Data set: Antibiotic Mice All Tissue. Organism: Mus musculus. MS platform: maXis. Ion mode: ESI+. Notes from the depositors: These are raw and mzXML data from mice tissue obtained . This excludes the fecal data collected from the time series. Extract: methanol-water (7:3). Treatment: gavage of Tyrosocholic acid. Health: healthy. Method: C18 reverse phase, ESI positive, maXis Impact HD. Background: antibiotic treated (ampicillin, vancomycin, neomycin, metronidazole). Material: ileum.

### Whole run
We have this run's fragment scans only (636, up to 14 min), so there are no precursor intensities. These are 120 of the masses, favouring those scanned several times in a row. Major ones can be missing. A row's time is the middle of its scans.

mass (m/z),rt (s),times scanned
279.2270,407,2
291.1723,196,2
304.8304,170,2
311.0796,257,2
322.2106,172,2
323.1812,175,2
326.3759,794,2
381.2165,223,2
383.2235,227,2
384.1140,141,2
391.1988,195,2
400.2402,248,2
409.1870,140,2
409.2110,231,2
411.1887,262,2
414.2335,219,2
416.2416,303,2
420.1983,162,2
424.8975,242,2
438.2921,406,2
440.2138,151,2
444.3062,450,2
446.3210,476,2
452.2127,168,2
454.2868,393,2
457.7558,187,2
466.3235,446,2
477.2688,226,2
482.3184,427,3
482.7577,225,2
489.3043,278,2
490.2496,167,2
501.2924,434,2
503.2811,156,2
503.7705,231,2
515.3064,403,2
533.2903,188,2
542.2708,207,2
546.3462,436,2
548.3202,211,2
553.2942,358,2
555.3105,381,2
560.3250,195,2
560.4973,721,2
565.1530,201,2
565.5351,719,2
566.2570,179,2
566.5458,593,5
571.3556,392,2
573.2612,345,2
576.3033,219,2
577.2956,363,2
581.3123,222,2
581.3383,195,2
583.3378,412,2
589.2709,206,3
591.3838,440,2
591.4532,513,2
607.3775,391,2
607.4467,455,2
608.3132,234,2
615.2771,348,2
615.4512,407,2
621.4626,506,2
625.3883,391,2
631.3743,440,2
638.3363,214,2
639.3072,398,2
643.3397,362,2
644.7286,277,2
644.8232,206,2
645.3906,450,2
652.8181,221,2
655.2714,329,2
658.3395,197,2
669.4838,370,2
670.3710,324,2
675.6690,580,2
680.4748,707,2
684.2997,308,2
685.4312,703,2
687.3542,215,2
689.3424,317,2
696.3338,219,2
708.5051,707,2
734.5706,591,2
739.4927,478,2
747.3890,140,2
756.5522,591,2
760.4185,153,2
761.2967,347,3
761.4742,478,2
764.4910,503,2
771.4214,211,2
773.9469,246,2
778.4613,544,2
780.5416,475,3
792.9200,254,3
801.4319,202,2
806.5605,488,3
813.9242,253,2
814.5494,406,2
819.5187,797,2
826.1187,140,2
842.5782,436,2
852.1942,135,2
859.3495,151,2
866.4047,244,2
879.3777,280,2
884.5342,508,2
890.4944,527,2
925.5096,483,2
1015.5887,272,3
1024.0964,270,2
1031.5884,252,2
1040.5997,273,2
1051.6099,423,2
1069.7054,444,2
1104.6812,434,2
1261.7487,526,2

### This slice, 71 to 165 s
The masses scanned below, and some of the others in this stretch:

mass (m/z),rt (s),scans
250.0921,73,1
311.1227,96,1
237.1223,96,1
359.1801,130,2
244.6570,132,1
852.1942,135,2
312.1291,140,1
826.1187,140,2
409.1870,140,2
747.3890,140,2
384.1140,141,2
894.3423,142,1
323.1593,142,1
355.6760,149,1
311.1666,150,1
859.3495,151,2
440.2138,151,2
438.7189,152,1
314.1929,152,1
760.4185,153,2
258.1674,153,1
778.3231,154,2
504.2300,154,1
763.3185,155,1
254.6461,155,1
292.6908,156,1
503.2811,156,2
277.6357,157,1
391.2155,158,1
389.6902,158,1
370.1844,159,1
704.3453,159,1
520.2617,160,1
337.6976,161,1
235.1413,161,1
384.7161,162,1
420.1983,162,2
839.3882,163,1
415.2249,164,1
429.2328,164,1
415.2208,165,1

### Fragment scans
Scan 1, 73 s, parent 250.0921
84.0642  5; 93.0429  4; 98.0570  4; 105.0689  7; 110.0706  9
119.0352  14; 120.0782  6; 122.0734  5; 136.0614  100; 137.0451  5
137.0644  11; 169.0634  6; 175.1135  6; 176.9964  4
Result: Tentative composition C10H12N5O3+. This scan alone may not settle the call. Estimated probability 0.73.
Candidates for C10H11N5O3 [M+H]+, with the chance of each:
- 0.07 Nc1ncnc2c1ncn2C1OC(CO)C=C1O
- 0.04 Nc1ncnc2c1ncn2C1C=C(O)C(CO)O1 (in silico)
- 0.89 other
Peaks:
- 110.0706: C5H8N3+
- 119.0352: C5H3N4+
- 136.0614: C5H6N5+
- 137.0451: C5H5N4O+

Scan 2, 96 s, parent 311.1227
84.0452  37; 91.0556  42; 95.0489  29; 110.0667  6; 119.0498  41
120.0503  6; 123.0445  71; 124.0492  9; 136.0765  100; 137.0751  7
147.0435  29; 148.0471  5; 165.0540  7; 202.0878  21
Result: Likely Glutamyltyrosine, NC(CCC(=O)NC(Cc1ccc(O)cc1)C(=O)O)C(=O)O (C14H18N2O6, [M+H]+). Estimated probability 0.90. Likely class: Carboxylic acids and derivatives.
Candidates for C14H18N2O6 [M+H]+, with the chance of each:
- 0.90 Glutamyltyrosine, NC(CCC(=O)NC(Cc1ccc(O)cc1)C(=O)O)C(=O)O
- 0.10 other
Peaks:
- 84.0452: C4H6NO+
- 95.0489: C6H7O+ from *c1ccc(O)cc1
- 119.0498: C8H7O+
- 123.0445: C7H7O2+
- 136.0765: C8H10NO+ tyrosine immonium
- 147.0435: C9H7O2+
- 165.0540: C9H9O3+ from *C(Cc1ccc(O)cc1)C(=O)O

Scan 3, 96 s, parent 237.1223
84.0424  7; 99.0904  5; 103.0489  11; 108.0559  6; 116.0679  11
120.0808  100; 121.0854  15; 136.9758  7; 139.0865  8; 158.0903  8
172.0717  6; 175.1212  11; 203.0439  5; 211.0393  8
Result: Likely formula C12H16N2O3 ([M+H]+, ion C12H17N2O3+). Estimated probability 0.88. Likely class: Carboxylic acids and derivatives.
Peaks:
- 99.0904: C5H11N2+
- 103.0489: C3H7N2O2+
- 139.0865: C7H11N2O+ loss of C5H6O2
- 175.1212: C11H15N2+ loss of CH2O3

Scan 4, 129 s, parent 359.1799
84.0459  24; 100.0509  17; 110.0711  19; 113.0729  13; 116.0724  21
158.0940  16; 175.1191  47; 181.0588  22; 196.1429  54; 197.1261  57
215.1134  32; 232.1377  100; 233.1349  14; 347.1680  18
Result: Losses from the precursor: C6H10O5 to 197.1261.

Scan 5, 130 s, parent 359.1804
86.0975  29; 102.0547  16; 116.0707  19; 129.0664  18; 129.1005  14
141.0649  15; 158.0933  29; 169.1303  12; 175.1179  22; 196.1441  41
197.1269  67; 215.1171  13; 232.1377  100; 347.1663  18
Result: Losses from the precursor: C6H10O5 to 197.1269. Small ions: 116.0707 C5H10NO2+, 102.0547 C4H8NO2+, 86.0975 C5H12N+. Commonly read as 86.0975 (leucine or isoleucine immonium), though other structures fit.

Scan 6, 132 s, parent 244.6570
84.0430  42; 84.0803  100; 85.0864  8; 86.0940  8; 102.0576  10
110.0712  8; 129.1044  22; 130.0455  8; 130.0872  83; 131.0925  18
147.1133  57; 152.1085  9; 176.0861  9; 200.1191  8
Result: Not annotated.

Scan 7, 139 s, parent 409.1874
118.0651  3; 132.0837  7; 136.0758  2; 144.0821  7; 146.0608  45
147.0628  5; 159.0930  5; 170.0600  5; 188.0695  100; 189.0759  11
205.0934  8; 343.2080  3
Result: Ion formula C22H25N4O4+; adduct and structure open. Estimated probability 0.99.
Peaks:
- 146.0608: C9H8NO+
- 170.0600: C11H8NO+
- 188.0695: C11H10NO2+
- 189.0759: C9H9N4O+
- 205.0934: C6H13N4O4+

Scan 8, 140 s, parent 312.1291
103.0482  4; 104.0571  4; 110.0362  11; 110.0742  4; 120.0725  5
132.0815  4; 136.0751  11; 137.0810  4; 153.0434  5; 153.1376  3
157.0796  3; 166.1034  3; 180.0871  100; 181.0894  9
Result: Likely N2,N2-Dimethylguanosine, CN(C)c1nc2c(ncn2C2OC(CO)C(O)C2O)c(=O)[nH]1 (C12H17N5O5, [M+H]+). Estimated probability 0.82. Likely class: Purine nucleosides.
Candidates for C12H17N5O5 [M+H]+, with the chance of each:
- 0.82 N2,N2-Dimethylguanosine, CN(C)c1nc2c(ncn2C2OC(CO)C(O)C2O)c(=O)[nH]1
- 0.18 other
Peaks:
- 110.0362: C6H6O2+•
- 136.0751: C8H10NO+
- 180.0871: C7H10N5O+ from *n1cnc2c(=O)[nH]c(N(C)C)nc21

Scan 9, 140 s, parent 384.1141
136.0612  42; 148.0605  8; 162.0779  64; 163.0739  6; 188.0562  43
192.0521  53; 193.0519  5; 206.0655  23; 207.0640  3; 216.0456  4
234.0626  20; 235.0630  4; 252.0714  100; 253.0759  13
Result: [M+H]+ of S-N6-succinyladenosine (C14H17N5O8); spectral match. O=C(O)CC(Nc1ncnc2c1ncn2C1OC(CO)C(O)C1O)C(=O)O.
Peaks:
- 162.0779: C7H8N5+
- 192.0521: C7H6N5O2+
- 234.0626: C9H8N5O3+

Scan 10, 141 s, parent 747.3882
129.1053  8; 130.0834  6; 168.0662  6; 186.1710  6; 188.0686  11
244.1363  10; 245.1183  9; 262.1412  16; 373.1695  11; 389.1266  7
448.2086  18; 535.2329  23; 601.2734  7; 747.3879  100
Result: Unassigned.

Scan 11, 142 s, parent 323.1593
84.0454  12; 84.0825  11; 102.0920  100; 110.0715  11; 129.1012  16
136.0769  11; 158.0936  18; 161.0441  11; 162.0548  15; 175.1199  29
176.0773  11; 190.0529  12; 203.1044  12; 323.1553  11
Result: Small ions: 102.0920 C5H12NO+, 84.0454 C4H6NO+.

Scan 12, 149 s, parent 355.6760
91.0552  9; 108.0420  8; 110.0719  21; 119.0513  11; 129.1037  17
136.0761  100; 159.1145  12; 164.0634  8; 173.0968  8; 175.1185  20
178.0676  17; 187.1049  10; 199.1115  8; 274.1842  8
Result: Small ions: 136.0761 C8H10NO+, 91.0552 C7H7+. Commonly read as 136.0761 (tyrosine immonium), though other structures fit.

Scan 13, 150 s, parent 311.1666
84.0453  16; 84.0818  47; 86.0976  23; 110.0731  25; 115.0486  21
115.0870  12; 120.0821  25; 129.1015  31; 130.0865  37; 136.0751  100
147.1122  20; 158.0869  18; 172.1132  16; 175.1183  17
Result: Small ions: 84.0818 C5H10N+, 84.0453 C4H6NO+. Commonly read as 84.0818 (lysine or pipecolate immonium), 84.0453 (glutamate or glutamine fragment), though other structures fit.

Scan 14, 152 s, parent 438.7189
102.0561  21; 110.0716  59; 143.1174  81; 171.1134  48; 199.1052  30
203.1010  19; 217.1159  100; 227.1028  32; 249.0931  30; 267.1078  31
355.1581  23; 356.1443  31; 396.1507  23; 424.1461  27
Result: Unknown.

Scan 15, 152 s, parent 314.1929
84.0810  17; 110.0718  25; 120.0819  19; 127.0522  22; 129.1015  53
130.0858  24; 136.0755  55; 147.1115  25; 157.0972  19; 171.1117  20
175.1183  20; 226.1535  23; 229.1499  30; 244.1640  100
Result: Small ions: 147.1115 C6H15N2O2+, 84.0810 C5H10N+. Commonly read as 84.0810 (lysine or pipecolate immonium), though other structures fit.

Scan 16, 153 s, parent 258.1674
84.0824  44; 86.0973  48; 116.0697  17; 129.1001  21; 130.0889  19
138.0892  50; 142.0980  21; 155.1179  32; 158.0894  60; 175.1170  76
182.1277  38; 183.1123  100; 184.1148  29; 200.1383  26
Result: Tentative composition C13H24NO4+. The call may need more than this one scan. Much of the strong signal is not assigned to this ion.

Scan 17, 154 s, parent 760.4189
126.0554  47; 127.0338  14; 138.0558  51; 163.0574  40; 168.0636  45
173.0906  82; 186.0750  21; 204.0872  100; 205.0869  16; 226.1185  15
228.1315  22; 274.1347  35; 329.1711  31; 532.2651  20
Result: Small ions: 138.0558 C7H8NO2+, 126.0554 C6H8NO2+.

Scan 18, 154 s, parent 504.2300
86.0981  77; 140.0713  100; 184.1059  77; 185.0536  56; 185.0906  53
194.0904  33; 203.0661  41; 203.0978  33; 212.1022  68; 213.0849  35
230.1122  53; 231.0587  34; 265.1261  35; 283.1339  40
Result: Small ions: 140.0713 C7H10NO2+.

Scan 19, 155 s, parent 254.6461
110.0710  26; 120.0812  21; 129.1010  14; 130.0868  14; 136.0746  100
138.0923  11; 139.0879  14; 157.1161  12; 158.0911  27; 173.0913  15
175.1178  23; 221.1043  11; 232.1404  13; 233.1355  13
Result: Not annotated.

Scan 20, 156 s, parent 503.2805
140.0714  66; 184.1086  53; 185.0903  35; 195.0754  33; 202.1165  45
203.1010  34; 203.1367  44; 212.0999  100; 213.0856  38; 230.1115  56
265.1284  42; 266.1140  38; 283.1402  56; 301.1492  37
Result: Likely formula C21H38N6O8 ([M+H]+, ion C21H39N6O8+). Estimated probability 0.83.
Candidates for C21H38N6O8 [M+H]+, with the chance of each:
- 0.13 CC(C)CC(NC(=O)C(C)NC(=O)C(NC(=O)C(N)CCC(N)=O)C(C)O)C(=O)NC(C)C(=O)O (in silico)
- 0.87 other
Peaks:
- 140.0714: C7H10NO2+
- 184.1086: C8H14N3O2+
- 195.0754: C9H11N2O3+
- 213.0856: C9H13N2O4+
- 266.1140: C12H16N3O4+
- 301.1492: C12H21N4O5+

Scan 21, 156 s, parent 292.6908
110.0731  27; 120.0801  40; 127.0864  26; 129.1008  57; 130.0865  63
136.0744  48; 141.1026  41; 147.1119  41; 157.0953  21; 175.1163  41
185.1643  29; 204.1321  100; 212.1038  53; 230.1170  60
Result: No annotation.

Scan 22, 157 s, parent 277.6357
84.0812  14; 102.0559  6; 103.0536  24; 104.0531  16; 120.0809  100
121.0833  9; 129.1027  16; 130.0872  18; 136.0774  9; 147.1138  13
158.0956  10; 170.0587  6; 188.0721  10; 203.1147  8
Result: No confident match or formula.

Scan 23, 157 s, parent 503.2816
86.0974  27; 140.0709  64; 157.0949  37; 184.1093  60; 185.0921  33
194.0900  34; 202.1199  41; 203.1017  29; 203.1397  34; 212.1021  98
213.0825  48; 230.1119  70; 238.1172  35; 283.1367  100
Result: Likely formula C21H38N6O8 ([M+H]+, ion C21H39N6O8+). Estimated probability 0.83. Likely class: Carboxylic acids and derivatives.
Candidates for C21H38N6O8 [M+H]+, with the chance of each:
- 0.13 CC(C)CC(NC(=O)C(C)NC(=O)C(NC(=O)C(N)CCC(N)=O)C(C)O)C(=O)NC(C)C(=O)O (in silico)
- 0.87 other
Peaks:
- 86.0974: C5H12N+
- 140.0709: C7H10NO2+
- 185.0921: C8H13N2O3+
- 203.1017: C8H15N2O4+
- 203.1397: C9H19N2O3+
- 212.1021: C9H14N3O3+
- 213.0825: C4H13N4O6+
- 230.1119: C9H16N3O4+
- 238.1172: C11H16N3O3+

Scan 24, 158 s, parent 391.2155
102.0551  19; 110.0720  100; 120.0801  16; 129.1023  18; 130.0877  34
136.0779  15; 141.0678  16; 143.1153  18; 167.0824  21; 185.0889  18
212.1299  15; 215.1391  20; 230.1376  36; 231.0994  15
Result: Small ions: 102.0551 C4H8NO2+.

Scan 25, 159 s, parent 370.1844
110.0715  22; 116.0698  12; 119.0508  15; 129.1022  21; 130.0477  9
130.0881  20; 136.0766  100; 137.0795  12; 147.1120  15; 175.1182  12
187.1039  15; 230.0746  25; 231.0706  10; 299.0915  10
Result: Small ions: 147.1120 C6H15N2O2+, 136.0766 C8H10NO+, 116.0698 C5H10NO2+. Commonly read as 136.0766 (tyrosine immonium), though other structures fit.

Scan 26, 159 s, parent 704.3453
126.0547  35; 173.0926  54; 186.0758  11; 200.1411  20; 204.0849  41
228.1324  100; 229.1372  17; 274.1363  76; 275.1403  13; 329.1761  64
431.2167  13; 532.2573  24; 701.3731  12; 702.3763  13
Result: Likely formula C29H49N7O13 ([M+H]+, ion C29H50N7O13+). Estimated probability 0.89.
Peaks:
- 126.0547: C6H8NO2+
- 173.0926: C7H13N2O3+
- 274.1363: C6H20N5O7+
- 431.2167: C23H31N2O6+

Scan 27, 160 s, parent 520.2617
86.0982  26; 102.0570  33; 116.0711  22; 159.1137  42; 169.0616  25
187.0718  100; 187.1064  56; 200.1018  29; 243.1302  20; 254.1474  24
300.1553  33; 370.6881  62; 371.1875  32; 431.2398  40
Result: Tentative composition C21H38N5O10+. This scan alone may not settle the call. Estimated probability 0.70.
Peaks:
- 116.0711: C5H10NO2+
- 169.0616: C7H9N2O3+
- 187.0718: C7H11N2O4+
- 187.1064: C8H15N2O3+
- 200.1018: C8H14N3O3+
- 243.1302: C6H19N4O6+
- 300.1553: C13H22N3O5+
- 371.1875: C15H31O10+
- 431.2398: C20H35N2O8+ loss of CH3N3O2

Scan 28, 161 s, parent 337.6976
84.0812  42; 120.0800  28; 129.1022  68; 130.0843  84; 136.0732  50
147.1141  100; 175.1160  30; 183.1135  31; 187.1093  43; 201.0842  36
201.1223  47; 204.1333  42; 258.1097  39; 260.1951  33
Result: Small ions: 84.0812 C5H10N+. Commonly read as 84.0812 (lysine or pipecolate immonium), though other structures fit.

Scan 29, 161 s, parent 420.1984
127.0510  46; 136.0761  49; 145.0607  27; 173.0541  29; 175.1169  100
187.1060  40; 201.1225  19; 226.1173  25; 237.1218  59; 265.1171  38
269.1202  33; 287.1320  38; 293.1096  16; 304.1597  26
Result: Small ions: 173.0541 C6H9N2O4+, 136.0761 C8H10NO+. Commonly read as 136.0761 (tyrosine immonium), though other structures fit.

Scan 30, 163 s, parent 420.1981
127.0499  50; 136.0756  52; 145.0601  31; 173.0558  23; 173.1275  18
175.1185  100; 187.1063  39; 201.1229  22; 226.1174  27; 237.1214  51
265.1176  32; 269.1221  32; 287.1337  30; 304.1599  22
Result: Small ions: 145.0601 C5H9N2O3+.

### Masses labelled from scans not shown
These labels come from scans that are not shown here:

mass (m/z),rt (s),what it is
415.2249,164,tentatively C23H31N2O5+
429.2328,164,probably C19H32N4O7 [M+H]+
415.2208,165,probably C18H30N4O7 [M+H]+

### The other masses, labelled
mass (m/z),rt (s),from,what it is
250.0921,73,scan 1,tentatively C10H12N5O3+
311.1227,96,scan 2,"likely Glutamyltyrosine, C14H18N2O6 [M+H]+"
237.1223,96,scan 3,probably C12H16N2O3 [M+H]+
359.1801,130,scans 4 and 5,no label
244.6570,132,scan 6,no label
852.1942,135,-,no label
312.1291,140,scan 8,"likely N2,N2-Dimethylguanosine, C12H17N5O5 [M+H]+"
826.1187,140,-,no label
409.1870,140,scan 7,C22H25N4O4+
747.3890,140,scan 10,no label
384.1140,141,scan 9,"putatively S-N6-succinyladenosine, C14H17N5O8 [M+H]+"
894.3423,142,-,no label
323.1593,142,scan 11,no label
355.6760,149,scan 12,no label
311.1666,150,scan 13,no label
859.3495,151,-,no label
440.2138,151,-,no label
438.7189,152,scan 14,no label
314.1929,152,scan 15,no label
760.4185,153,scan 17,no label
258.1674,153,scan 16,tentatively C13H24NO4+ (the spectrum may be mixed)
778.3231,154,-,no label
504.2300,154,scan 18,no label
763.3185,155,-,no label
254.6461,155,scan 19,no label
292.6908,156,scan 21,no label
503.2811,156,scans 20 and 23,probably C21H38N6O8 [M+H]+
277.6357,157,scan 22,no label
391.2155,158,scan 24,no label
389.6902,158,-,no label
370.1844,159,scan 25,no label
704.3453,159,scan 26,probably C29H49N7O13 [M+H]+
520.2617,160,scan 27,tentatively C21H38N5O10+
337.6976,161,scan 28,no label
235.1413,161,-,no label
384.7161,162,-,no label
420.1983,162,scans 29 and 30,no label
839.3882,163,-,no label